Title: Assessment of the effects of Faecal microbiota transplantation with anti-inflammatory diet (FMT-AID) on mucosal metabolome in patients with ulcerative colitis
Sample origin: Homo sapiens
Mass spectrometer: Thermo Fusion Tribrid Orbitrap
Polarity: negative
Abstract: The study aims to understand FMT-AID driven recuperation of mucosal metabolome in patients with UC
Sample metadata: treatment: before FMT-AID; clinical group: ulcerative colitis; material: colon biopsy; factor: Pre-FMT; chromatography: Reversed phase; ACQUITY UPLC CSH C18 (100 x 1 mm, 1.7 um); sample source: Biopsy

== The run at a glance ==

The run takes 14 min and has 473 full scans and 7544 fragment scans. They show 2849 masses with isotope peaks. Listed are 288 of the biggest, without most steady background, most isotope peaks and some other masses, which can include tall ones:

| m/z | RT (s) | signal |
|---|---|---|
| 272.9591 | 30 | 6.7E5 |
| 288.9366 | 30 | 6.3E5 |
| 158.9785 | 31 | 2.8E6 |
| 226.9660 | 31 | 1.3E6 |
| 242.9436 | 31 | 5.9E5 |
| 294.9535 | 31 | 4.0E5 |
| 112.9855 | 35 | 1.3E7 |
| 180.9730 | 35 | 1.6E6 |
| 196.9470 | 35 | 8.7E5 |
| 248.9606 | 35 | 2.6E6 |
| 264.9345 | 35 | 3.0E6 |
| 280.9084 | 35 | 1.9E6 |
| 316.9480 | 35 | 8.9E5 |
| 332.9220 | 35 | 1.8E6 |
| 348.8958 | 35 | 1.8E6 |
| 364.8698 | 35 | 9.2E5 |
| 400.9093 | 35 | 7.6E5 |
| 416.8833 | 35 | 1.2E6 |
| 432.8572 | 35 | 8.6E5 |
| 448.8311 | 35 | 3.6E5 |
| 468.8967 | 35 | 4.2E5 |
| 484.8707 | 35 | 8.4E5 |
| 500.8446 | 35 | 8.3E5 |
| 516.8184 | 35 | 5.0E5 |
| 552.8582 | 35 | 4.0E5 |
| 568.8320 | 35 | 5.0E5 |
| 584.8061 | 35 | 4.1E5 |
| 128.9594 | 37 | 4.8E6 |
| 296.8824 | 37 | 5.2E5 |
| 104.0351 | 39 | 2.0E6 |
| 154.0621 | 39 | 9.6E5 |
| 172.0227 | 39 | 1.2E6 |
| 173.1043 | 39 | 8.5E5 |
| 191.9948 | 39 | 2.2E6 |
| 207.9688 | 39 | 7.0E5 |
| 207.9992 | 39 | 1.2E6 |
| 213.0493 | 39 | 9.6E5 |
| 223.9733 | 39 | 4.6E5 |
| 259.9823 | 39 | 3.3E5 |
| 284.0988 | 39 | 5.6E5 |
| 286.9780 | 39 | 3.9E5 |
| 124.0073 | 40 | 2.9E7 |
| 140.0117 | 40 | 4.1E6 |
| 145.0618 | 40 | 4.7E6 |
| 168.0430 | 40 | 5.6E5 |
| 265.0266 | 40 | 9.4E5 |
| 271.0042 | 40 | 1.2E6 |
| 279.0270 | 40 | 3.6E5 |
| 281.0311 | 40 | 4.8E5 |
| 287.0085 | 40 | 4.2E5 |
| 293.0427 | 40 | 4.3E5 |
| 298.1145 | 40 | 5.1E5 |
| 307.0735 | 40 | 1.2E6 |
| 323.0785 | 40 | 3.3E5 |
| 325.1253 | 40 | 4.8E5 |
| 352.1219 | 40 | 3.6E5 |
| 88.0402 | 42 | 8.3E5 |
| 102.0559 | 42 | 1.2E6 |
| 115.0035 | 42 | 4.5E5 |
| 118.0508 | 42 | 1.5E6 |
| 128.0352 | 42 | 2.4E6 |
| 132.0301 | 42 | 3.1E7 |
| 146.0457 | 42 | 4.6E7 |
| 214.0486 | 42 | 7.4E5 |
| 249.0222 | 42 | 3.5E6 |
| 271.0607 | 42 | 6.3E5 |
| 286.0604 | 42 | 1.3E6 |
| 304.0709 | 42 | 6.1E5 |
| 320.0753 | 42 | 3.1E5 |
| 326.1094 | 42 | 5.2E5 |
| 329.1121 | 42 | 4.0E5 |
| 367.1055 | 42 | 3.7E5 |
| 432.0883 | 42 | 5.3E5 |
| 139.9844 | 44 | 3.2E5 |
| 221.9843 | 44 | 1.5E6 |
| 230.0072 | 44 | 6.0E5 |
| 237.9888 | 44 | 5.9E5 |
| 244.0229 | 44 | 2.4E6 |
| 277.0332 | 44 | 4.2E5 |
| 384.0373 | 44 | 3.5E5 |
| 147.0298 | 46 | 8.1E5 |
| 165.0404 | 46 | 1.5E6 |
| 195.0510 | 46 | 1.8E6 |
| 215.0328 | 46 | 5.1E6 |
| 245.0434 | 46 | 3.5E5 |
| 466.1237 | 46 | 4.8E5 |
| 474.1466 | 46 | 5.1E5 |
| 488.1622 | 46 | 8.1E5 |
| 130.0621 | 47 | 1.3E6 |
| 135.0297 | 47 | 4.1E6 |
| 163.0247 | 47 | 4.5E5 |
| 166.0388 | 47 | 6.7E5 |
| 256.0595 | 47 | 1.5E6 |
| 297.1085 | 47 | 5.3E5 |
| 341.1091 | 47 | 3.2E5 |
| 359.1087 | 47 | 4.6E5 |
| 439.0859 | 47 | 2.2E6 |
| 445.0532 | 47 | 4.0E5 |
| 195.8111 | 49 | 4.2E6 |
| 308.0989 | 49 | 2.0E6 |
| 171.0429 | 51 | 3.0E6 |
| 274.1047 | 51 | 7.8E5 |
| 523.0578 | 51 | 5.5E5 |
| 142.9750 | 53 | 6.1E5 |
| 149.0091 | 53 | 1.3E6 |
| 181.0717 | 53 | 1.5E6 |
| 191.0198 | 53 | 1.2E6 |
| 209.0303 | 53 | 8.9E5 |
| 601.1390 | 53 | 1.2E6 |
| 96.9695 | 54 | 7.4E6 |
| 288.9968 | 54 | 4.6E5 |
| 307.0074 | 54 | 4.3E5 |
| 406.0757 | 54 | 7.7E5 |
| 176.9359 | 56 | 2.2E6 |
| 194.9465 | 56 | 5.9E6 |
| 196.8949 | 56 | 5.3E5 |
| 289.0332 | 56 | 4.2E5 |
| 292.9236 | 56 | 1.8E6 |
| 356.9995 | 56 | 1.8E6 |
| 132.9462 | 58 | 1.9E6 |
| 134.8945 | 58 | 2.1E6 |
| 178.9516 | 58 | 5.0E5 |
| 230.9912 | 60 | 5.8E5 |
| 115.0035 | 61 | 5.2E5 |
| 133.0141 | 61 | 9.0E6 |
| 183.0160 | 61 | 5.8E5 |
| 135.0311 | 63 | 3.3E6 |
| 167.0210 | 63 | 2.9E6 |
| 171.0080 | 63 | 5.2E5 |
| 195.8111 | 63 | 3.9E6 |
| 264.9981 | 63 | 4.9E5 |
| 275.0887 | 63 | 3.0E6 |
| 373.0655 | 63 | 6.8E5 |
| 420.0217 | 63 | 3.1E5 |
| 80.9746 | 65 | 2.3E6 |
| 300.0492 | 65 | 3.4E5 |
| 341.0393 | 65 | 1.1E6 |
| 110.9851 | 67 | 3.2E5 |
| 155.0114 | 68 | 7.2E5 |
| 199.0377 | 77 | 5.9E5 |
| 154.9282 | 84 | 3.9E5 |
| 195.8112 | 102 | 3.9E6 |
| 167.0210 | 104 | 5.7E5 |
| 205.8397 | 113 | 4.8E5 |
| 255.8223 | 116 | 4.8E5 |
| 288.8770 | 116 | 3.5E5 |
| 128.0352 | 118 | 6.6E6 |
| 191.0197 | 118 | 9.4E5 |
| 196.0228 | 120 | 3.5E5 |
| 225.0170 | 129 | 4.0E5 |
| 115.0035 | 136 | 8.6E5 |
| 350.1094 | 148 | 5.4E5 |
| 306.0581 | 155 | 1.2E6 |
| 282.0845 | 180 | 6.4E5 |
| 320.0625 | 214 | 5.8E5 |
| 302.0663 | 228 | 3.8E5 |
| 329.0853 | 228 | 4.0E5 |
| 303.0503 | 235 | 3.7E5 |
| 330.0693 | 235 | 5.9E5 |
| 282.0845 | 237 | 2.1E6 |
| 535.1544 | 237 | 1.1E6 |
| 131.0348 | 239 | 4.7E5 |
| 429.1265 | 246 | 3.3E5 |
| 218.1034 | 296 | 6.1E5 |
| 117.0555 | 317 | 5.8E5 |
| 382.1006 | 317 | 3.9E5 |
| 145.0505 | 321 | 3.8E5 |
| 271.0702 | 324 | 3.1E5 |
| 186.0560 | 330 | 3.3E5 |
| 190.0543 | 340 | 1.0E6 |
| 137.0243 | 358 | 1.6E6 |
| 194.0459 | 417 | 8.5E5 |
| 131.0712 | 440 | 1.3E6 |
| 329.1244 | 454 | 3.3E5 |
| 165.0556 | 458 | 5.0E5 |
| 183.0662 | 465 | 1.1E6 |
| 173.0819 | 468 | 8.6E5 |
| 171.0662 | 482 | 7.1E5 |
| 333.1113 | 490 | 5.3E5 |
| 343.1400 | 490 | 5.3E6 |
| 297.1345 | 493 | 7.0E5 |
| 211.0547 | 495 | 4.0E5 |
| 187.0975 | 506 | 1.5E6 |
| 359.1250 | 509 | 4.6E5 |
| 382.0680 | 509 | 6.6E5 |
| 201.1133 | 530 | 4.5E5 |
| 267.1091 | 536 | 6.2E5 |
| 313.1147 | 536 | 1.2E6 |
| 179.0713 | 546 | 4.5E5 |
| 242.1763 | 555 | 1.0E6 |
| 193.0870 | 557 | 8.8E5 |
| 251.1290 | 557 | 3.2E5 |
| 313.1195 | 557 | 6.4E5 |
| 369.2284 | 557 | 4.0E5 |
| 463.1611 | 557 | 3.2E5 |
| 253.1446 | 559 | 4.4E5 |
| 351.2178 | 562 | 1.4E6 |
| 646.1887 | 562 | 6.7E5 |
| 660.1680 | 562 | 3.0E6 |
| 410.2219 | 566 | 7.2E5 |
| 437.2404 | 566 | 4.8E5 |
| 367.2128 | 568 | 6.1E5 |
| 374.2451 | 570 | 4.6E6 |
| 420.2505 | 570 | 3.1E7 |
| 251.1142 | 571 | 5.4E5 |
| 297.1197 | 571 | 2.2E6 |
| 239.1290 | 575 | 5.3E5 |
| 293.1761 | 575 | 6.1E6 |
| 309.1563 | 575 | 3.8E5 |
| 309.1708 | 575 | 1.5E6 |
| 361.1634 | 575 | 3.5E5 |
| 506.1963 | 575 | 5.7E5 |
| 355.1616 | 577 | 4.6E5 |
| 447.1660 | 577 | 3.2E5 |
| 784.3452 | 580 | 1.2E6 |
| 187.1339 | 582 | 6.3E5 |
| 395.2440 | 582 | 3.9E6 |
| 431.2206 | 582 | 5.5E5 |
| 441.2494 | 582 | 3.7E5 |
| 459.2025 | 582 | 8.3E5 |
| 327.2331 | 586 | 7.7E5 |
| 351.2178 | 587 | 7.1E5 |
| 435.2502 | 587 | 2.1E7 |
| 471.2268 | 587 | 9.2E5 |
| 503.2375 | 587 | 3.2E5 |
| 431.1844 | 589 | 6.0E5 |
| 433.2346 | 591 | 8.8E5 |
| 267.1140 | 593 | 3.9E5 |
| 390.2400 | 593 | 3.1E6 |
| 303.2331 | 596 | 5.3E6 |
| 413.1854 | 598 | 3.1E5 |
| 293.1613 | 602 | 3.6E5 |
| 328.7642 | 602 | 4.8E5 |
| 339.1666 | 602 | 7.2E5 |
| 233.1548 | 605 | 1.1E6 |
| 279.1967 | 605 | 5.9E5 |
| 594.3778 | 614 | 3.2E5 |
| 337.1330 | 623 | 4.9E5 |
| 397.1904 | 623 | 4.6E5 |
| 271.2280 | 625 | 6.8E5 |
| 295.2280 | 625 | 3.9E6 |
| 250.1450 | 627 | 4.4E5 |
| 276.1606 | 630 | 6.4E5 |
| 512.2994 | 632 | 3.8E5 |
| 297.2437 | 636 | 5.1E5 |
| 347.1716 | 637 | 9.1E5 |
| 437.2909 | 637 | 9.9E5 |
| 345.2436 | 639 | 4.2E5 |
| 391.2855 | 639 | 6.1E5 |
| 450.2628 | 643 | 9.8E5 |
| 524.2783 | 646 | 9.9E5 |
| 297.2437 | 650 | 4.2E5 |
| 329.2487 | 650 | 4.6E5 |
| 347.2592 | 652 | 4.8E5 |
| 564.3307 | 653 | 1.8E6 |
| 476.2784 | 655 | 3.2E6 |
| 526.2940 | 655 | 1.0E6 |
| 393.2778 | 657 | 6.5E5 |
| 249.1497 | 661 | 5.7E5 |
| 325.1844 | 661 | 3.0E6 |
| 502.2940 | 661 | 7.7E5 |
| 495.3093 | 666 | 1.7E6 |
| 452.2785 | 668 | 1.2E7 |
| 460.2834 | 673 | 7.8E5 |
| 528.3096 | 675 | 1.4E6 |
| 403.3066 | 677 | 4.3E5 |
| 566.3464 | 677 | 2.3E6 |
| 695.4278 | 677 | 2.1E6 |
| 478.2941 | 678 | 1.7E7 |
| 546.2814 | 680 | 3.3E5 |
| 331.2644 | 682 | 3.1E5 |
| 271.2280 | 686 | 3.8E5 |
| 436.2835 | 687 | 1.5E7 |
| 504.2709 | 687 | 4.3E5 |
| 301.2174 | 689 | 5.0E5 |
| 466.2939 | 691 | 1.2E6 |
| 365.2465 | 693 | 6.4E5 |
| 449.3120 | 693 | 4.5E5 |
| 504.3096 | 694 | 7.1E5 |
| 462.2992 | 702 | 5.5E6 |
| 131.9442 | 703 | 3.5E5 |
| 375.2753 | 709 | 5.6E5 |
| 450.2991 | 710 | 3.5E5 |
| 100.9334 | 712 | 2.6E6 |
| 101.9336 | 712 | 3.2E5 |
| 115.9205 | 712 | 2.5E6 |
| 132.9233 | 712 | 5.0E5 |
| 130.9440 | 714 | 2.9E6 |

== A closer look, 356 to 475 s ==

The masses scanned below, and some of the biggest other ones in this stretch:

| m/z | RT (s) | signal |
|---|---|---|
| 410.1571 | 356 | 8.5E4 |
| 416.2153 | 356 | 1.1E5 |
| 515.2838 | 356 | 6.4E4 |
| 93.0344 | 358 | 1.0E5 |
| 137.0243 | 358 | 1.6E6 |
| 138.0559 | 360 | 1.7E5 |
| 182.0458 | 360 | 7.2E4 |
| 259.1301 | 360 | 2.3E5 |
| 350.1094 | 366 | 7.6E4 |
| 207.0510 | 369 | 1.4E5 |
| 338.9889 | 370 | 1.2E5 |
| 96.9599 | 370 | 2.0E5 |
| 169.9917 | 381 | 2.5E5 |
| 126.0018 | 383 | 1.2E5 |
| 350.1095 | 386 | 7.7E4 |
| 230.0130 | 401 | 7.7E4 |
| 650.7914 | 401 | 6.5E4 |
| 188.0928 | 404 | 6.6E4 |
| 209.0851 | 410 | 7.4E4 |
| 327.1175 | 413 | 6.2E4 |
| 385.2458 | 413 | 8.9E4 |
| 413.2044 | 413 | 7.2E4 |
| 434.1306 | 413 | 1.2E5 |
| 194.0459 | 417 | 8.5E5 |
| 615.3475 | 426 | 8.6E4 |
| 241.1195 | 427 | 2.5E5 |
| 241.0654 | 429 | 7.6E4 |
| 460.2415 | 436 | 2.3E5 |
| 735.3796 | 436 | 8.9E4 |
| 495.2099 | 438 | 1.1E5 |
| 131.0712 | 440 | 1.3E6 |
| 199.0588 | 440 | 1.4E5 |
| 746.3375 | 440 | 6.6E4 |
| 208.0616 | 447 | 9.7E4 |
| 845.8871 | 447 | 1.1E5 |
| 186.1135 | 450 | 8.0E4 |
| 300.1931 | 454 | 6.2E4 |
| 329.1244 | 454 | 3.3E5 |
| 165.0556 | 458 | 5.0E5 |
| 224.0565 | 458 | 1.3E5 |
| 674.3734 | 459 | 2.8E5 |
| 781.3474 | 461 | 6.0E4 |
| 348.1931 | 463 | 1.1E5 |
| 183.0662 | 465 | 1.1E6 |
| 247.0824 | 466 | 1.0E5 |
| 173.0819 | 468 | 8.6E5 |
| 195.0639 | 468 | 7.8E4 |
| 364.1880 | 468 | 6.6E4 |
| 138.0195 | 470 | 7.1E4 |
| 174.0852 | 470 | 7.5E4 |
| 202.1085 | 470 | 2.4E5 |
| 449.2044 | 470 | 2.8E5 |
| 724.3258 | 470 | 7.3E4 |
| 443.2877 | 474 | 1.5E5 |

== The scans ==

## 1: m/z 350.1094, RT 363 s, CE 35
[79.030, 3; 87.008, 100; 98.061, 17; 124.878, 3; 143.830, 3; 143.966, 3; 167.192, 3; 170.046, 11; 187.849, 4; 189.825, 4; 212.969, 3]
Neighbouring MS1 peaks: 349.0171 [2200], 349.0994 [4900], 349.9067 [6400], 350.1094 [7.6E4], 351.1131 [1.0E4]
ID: Fragment formulas: 98.061 C5H8NO-, 87.008 C3H3O3-. C13H20NO10-; most likely C13H21NO10 as [M-H]-. No structure assigned. (p = 0.94).
Candidates for C13H21NO10 [M-H]-, with the chance of each: N-Acetyl-9-O-acetylneuraminic acid, CC(=O)NC1C(O)CC(O)(C(=O)O)OC1C(O)C(O)COC(C)=O: 0.47 | 7-O-Acetyl-N-acetylneuraminic acid, CC(=O)NC1C(O)CC(O)(C(=O)O)OC1C(OC(C)=O)C(O)CO: 0.10 | CC(=O)NC(C(O)CC(=O)C(=O)O)C(O)C(O)C(O)COC(C)=O: 0.05 | CC(=O)NC1C(O)CC(O)(C(=O)O)OC1C(O)C(CO)OC(C)=O: 0.04 | CC(=O)NC1C(OC(C)=O)CC(O)(C(=O)O)OC1C(O)C(O)CO: 0.03 | none of these: 0.31

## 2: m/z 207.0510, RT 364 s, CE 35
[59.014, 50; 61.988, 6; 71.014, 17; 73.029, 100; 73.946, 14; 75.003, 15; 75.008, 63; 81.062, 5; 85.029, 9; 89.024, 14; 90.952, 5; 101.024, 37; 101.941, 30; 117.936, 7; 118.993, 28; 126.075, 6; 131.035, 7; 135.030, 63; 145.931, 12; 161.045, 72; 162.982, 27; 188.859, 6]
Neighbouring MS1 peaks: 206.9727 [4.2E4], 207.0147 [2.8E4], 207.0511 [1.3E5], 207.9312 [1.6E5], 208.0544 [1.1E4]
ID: Peaks explained: 161.045 C6H9O5-, 73.029 C3H5O2-. Composition C7H11O7-; not identified further. (p = 0.99)

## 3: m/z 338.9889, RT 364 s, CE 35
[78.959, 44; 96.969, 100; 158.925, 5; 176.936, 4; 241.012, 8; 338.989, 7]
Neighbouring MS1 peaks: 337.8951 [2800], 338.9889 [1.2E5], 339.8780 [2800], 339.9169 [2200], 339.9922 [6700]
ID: Assigned ions: 241.012 C6H10O8P-, 96.969 H2O4P-, 78.959 O3P-. C6H13O12P2-; most likely C6H14O12P2 as [M-H]-. No structure assigned. (p = 0.99)

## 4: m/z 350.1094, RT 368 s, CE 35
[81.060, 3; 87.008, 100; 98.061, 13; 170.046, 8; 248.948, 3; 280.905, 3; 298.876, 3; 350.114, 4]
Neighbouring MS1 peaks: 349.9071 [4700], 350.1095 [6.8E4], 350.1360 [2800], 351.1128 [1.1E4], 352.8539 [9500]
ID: Assigned ions: 98.061 C5H8NO-, 87.008 C3H3O3-. C13H20NO10-; most likely C13H21NO10 as [M-H]-. No structure assigned. (p = 0.94). Likely class: Organooxygen compounds.
Candidates for C13H21NO10 [M-H]-, with the chance of each: N-Acetyl-9-O-acetylneuraminic acid, CC(=O)NC1C(O)CC(O)(C(=O)O)OC1C(O)C(O)COC(C)=O: 0.47 | 7-O-Acetyl-N-acetylneuraminic acid, CC(=O)NC1C(O)CC(O)(C(=O)O)OC1C(OC(C)=O)C(O)CO: 0.10 | CC(=O)NC(C(O)CC(=O)C(=O)O)C(O)C(O)C(O)COC(C)=O: 0.05 | CC(=O)NC1C(O)CC(O)(C(=O)O)OC1C(O)C(CO)OC(C)=O: 0.04 | CC(=O)NC1C(OC(C)=O)CC(O)(C(=O)O)OC1C(O)C(O)CO: 0.03 | none of these: 0.31

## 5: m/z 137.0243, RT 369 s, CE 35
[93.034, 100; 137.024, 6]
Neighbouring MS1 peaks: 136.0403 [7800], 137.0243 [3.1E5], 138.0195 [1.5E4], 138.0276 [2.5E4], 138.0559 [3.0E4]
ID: C7H5O3-; most likely C7H6O3 as [M-H]-. No structure assigned. (p = 0.91).
Candidates for C7H6O3 [M-H]-, with the chance of each: Salicylic acid, O=C(O)c1ccccc1O: 0.27 | 4-Hydroxybenzoic acid, O=C(O)c1ccc(O)cc1: 0.13 | 5-oxocyclohexa-1,3-diene-1-carboxylic acid, O=C1C=CC=C(C(=O)O)C1: 0.04 | none of these: 0.56

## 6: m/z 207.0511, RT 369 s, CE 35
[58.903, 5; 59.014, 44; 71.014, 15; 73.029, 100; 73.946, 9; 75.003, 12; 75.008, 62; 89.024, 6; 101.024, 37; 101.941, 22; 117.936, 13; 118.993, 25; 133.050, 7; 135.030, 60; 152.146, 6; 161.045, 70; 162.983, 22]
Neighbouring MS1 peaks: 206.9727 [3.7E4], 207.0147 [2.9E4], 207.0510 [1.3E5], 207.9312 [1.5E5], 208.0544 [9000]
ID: Assigned product ions: 161.045 C6H9O5-, 73.029 C3H5O2-. Composition C7H11O7-; not identified further. (p = 0.99)

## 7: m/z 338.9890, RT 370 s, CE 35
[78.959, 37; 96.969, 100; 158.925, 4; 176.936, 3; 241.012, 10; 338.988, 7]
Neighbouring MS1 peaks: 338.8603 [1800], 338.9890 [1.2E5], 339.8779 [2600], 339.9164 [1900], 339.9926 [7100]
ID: Fragment formulas: 241.012 C6H10O8P-, 96.969 H2O4P-, 78.959 O3P-. C6H13O12P2-; most likely C6H14O12P2 as [M-H]-. No structure assigned. (p = 0.99) Likely class: Organooxygen compounds.

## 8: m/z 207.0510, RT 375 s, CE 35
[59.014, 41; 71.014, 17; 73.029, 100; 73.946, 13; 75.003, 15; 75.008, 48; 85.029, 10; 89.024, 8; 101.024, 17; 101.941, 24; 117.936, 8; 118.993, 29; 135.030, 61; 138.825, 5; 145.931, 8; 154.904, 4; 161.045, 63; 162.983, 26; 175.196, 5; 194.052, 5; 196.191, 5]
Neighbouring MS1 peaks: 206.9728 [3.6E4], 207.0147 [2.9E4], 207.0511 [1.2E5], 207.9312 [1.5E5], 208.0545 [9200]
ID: Assigned ions: 161.045 C6H9O5-, 135.030 C4H7O5-, 73.029 C3H5O2-. Composition C7H11O7-; not identified further. (p = 0.99)

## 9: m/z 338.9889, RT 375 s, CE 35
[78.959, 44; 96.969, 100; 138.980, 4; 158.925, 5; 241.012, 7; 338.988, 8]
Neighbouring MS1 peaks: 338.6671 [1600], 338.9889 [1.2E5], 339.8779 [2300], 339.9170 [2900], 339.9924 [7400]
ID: Fragment formulas: 241.012 C6H10O8P-, 96.969 H2O4P-, 78.959 O3P-. C6H13O12P2-; most likely C6H14O12P2 as [M-H]-. No structure assigned. (p = 0.99)

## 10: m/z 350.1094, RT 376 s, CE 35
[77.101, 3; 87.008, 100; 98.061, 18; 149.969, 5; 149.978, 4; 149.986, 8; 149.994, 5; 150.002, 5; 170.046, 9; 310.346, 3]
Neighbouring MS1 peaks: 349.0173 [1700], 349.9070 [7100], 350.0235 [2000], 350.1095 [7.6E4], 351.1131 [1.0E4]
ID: Assigned ions: 170.046 C7H8NO4-, 98.061 C5H8NO-, 87.008 C3H3O3-. C13H20NO10-; most likely C13H21NO10 as [M-H]-. No structure assigned. (p = 0.96).
Candidates for C13H21NO10 [M-H]-, with the chance of each: N-Acetyl-9-O-acetylneuraminic acid, CC(=O)NC1C(O)CC(O)(C(=O)O)OC1C(O)C(O)COC(C)=O: 0.49 | 7-O-Acetyl-N-acetylneuraminic acid, CC(=O)NC1C(O)CC(O)(C(=O)O)OC1C(OC(C)=O)C(O)CO: 0.14 | CC(=O)NC1C(O)CC(O)(C(=O)O)OC1C(O)C(CO)OC(C)=O: 0.05 | CC(=O)NC1C(OC(C)=O)CC(O)(C(=O)O)OC1C(O)C(O)CO: 0.04 | none of these: 0.28

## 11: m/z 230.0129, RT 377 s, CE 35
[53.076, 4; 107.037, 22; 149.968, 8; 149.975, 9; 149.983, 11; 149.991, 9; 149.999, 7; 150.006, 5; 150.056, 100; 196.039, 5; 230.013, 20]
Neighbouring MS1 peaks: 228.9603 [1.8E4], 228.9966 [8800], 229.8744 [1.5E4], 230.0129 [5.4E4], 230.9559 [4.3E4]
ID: Precursor loses SO3 to 150.056. Likely Paracetamol sulfate, CC(=O)Nc1ccc(OS(=O)(=O)O)cc1 or a close isomer (C8H9NO5S, [M-H]-). (p = 0.86).
Candidates for C8H9NO5S [M-H]-, with the chance of each: Paracetamol sulfate, CC(=O)Nc1ccc(OS(=O)(=O)O)cc1: 0.42 | none of these: 0.58

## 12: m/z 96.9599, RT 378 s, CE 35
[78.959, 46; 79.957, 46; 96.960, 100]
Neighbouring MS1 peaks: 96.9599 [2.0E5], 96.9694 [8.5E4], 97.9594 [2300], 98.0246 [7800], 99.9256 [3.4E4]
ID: Composition HO4S-; not identified further. Possibly formed in the source. (p = 0.95)

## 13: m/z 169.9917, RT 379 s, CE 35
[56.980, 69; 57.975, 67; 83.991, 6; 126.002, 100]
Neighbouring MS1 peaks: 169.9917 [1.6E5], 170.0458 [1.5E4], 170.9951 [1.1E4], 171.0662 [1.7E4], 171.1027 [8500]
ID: Assigned ions: 126.002 C5H4NOS-, 57.975 CNS-, 56.980 C2HS-. C6H4NO3S-; most likely C6H5NO3S as [M-H]-. No structure assigned. (p = 0.99).
Candidates for C6H5NO3S [M-H]-, with the chance of each: 2-acetyl-1,3-thiazole-4-carboxylic acid, CC(=O)c1nc(C(=O)O)cs1: 0.23 | 5-acetyl-1,3-thiazole-2-carboxylic acid, CC(=O)c1cnc(C(=O)O)s1: 0.04 | 2-acetyl-1,3-thiazole-5-carboxylic acid, CC(=O)c1ncc(C(=O)O)s1: 0.03 | none of these: 0.70

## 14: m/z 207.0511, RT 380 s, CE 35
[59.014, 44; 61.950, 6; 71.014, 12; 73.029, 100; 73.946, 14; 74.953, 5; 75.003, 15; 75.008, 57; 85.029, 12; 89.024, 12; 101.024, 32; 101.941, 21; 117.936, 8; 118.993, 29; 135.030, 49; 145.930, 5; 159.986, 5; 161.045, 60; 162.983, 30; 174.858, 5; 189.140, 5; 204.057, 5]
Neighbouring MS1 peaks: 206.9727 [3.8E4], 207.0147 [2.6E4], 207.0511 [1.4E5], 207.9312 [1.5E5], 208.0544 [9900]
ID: Fragment formulas: 161.045 C6H9O5-, 73.029 C3H5O2-. Composition C7H11O7-; not identified further. (p = 0.99)

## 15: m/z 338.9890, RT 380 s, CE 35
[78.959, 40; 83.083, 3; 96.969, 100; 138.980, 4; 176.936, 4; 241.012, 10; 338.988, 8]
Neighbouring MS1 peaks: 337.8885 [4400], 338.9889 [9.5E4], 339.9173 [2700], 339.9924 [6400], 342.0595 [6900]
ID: Assigned product ions: 241.012 C6H10O8P-, 138.980 C2H4O5P-, 96.969 H2O4P-, 78.959 O3P-. C6H13O12P2-; most likely C6H14O12P2 as [M-H]-. No structure assigned. (p = 0.99)

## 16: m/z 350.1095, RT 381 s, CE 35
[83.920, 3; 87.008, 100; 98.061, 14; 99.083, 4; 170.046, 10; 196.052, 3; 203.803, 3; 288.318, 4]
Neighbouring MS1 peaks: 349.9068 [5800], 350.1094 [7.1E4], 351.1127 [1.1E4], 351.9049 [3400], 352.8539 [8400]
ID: Assigned ions: 170.046 C7H8NO4-, 98.061 C5H8NO-, 87.008 C3H3O3-. C13H20NO10-; most likely C13H21NO10 as [M-H]-. No structure assigned. (p = 0.95). Likely class: Organooxygen compounds.
Candidates for C13H21NO10 [M-H]-, with the chance of each: N-Acetyl-9-O-acetylneuraminic acid, CC(=O)NC1C(O)CC(O)(C(=O)O)OC1C(O)C(O)COC(C)=O: 0.47 | 7-O-Acetyl-N-acetylneuraminic acid, CC(=O)NC1C(O)CC(O)(C(=O)O)OC1C(OC(C)=O)C(O)CO: 0.10 | CC(=O)NC(C(O)CC(=O)C(=O)O)C(O)C(O)C(O)COC(C)=O: 0.05 | CC(=O)NC1C(O)CC(O)(C(=O)O)OC1C(O)C(CO)OC(C)=O: 0.04 | CC(=O)NC1C(OC(C)=O)CC(O)(C(=O)O)OC1C(O)C(O)CO: 0.03 | none of these: 0.31

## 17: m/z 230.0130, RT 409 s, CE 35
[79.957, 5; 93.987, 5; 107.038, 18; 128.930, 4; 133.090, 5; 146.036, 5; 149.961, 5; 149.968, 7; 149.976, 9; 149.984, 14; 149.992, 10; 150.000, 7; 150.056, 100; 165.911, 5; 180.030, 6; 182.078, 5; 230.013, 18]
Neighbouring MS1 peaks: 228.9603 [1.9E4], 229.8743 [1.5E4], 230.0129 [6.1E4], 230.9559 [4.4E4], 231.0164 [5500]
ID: Precursor loses SO3 to 150.056. Likely Paracetamol sulfate, CC(=O)Nc1ccc(OS(=O)(=O)O)cc1 (C8H9NO5S, [M-H]-). This scan alone may not settle the call. (p = 0.90).
Candidates for C8H9NO5S [M-H]-, with the chance of each: Paracetamol sulfate, CC(=O)Nc1ccc(OS(=O)(=O)O)cc1: 0.90 | none of these: 0.10

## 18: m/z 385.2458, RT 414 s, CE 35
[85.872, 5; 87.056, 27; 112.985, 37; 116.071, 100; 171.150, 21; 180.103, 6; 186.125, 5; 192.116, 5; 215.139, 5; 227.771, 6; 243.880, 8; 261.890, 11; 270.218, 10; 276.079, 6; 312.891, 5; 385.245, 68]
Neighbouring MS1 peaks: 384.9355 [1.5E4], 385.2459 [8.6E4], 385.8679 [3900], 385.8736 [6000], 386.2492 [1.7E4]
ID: Peaks explained: 116.071 C5H10NO2-, 87.056 C3H7N2O-. C18H33N4O5-; most likely C18H34N4O5 as [M-H]-. No structure assigned. (p = 0.99). Likely class: Polypeptides.
Candidates for C18H34N4O5 [M-H]-, with the chance of each: CC(N)C(=O)NC(C(=O)NC(C(=O)NC(C(=O)O)C(C)C)C(C)C)C(C)C (in silico): 0.22 | none of these: 0.78

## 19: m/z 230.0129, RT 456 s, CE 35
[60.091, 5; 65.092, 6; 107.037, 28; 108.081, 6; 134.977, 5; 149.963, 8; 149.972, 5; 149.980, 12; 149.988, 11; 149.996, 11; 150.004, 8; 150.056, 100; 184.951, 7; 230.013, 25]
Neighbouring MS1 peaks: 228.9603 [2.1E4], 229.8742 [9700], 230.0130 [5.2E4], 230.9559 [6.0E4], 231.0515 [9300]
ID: Precursor loses SO3 to 150.056. Likely Paracetamol sulfate, CC(=O)Nc1ccc(OS(=O)(=O)O)cc1 or a close isomer (C8H9NO5S, [M-H]-). (p = 0.85).
Candidates for C8H9NO5S [M-H]-, with the chance of each: Paracetamol sulfate, CC(=O)Nc1ccc(OS(=O)(=O)O)cc1: 0.42 | none of these: 0.58

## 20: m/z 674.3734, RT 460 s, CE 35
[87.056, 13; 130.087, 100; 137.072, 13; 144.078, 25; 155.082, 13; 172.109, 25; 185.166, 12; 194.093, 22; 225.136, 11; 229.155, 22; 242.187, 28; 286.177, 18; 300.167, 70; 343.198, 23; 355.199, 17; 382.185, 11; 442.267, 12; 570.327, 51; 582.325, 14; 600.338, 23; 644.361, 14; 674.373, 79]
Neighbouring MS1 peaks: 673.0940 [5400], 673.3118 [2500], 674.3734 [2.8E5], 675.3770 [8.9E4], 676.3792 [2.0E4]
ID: Fragments: 300.167 C12H22N5O4-, 242.187 C12H24N3O2-, 172.109 C7H14N3O2-, 130.087 C6H12NO2-. Composition C29H52N7O11-; not identified further. (p = 0.96)

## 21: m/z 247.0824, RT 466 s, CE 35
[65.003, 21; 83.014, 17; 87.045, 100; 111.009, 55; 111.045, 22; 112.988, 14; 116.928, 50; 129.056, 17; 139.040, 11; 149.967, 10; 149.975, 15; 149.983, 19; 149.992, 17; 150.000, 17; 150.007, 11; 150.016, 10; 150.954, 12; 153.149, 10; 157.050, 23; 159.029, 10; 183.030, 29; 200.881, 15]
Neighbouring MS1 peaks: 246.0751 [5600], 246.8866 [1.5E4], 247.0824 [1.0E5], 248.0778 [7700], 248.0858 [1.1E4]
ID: Assigned ions: 183.030 C8H7O5-, 157.050 C7H9O4-, 111.009 C5H3O3-, 87.045 C4H7O2-. C10H15O7-; most likely C10H16O7 as [M-H]-. No structure assigned. (p = 0.96).
Candidates for C10H16O7 [M-H]-, with the chance of each: CCOC(=O)CC(O)(CC(=O)OCC)C(=O)O: 0.49 | 5-ethoxy-3-ethoxycarbonyl-3-hydroxy-5-oxopentanoic acid, CCOC(=O)CC(O)(CC(=O)O)C(=O)OCC: 0.19 | none of these: 0.32

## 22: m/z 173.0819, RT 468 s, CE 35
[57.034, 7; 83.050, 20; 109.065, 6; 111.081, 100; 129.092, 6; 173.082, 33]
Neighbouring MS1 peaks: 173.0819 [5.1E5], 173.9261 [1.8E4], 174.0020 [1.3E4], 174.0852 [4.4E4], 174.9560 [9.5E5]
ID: Neutral losses: CO2 (carbon dioxide) to 129.092. [M-H]-, C8H14O4, O=C(O)CCCCCCC(=O)O, Suberic acid [level 2]

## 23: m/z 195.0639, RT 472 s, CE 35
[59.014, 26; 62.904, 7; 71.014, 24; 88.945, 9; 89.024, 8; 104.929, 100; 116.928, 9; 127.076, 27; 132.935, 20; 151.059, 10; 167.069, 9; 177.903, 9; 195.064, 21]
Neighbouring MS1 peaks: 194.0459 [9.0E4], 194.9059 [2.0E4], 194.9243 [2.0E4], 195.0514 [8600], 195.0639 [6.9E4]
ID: Elutes with scan 22, and the two masses fit one molecule, C8H14O4, as [M-H]- there and [M+Na-2H]- here. So this ion is probably C8H12NaO4-.

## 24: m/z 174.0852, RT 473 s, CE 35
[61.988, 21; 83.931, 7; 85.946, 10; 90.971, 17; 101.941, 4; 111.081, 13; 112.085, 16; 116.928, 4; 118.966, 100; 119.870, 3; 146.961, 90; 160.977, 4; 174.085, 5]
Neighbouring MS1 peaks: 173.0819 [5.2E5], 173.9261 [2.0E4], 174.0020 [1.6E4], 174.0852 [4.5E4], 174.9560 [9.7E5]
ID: Composition C8H13O4-; not identified further. The selected precursor is its M+1 isotope peak. The spectrum may be mixed.

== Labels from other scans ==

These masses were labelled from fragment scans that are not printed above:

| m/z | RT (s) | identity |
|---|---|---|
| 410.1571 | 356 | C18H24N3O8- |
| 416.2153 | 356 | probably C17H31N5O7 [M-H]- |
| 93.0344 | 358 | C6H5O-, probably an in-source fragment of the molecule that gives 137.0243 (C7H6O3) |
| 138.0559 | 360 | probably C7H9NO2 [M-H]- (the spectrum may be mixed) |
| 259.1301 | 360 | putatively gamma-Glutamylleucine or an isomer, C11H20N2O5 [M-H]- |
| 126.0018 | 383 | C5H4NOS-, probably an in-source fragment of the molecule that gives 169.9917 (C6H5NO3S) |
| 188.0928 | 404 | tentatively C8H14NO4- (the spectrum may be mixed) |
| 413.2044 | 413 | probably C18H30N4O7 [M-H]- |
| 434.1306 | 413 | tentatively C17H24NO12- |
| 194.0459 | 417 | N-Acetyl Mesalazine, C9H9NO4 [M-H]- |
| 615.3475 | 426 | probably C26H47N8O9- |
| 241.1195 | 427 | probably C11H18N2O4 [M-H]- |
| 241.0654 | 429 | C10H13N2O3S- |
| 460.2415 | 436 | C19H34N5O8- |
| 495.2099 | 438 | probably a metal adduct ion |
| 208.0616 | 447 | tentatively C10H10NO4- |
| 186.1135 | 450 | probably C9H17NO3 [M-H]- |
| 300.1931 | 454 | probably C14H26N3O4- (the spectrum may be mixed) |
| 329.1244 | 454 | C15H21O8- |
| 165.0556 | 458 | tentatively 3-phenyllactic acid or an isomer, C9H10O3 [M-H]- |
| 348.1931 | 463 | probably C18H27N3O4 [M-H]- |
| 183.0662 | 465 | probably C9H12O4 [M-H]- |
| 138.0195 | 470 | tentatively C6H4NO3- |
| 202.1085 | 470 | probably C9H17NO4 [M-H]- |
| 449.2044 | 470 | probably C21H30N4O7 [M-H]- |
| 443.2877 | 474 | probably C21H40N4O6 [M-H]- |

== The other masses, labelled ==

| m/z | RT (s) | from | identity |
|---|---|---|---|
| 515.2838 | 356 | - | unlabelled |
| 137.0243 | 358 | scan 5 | probably C7H6O3 [M-H]- |
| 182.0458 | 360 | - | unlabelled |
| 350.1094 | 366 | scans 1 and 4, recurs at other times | probably C13H21NO10 [M-H]- (perhaps background, or a peak's tail) |
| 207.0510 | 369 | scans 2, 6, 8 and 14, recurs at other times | C7H11O7- (perhaps background, or a peak's tail) |
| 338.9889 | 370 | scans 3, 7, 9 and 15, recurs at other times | probably C6H14O12P2 [M-H]- (perhaps background, or a peak's tail) |
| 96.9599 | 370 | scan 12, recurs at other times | probably HO4S- (perhaps background, or a peak's tail) |
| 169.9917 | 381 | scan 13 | probably C6H5NO3S [M-H]- |
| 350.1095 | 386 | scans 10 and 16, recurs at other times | probably C13H21NO10 [M-H]- (perhaps background, or a peak's tail) |
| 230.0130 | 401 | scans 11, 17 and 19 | likely Paracetamol sulfate or an isomer, C8H9NO5S [M-H]- |
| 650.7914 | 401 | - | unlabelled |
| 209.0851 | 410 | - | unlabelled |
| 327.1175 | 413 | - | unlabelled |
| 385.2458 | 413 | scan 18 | probably C18H34N4O5 [M-H]- |
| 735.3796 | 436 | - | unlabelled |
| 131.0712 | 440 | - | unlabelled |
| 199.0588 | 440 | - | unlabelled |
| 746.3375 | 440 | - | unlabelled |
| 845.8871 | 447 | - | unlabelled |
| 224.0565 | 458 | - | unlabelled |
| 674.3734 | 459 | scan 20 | C29H52N7O11- |
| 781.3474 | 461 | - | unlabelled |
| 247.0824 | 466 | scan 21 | probably C10H16O7 [M-H]- |
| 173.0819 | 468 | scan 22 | putatively Suberic acid, C8H14O4 [M-H]- |
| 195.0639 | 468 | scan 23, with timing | probably [M+Na-2H]- of the molecule that gives 173.0819 (putatively Suberic acid) |
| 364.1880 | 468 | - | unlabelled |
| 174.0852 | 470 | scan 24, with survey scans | probably an isotope peak of 173.0819 |
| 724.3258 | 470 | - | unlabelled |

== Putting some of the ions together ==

- At 358 s, 2 masses probably come from one molecule, C7H6O3: 137.0243 [M-H]- and 93.0344 fragment.
- At 381 s, 2 masses probably come from one molecule, C6H5NO3S: 169.9917 [M-H]- and 126.0018 fragment.
- At 468 s, 2 masses probably come from one molecule, putatively Suberic acid (C8H14O4): 173.0819 [M-H]- and 195.0639 [M+Na-2H]-.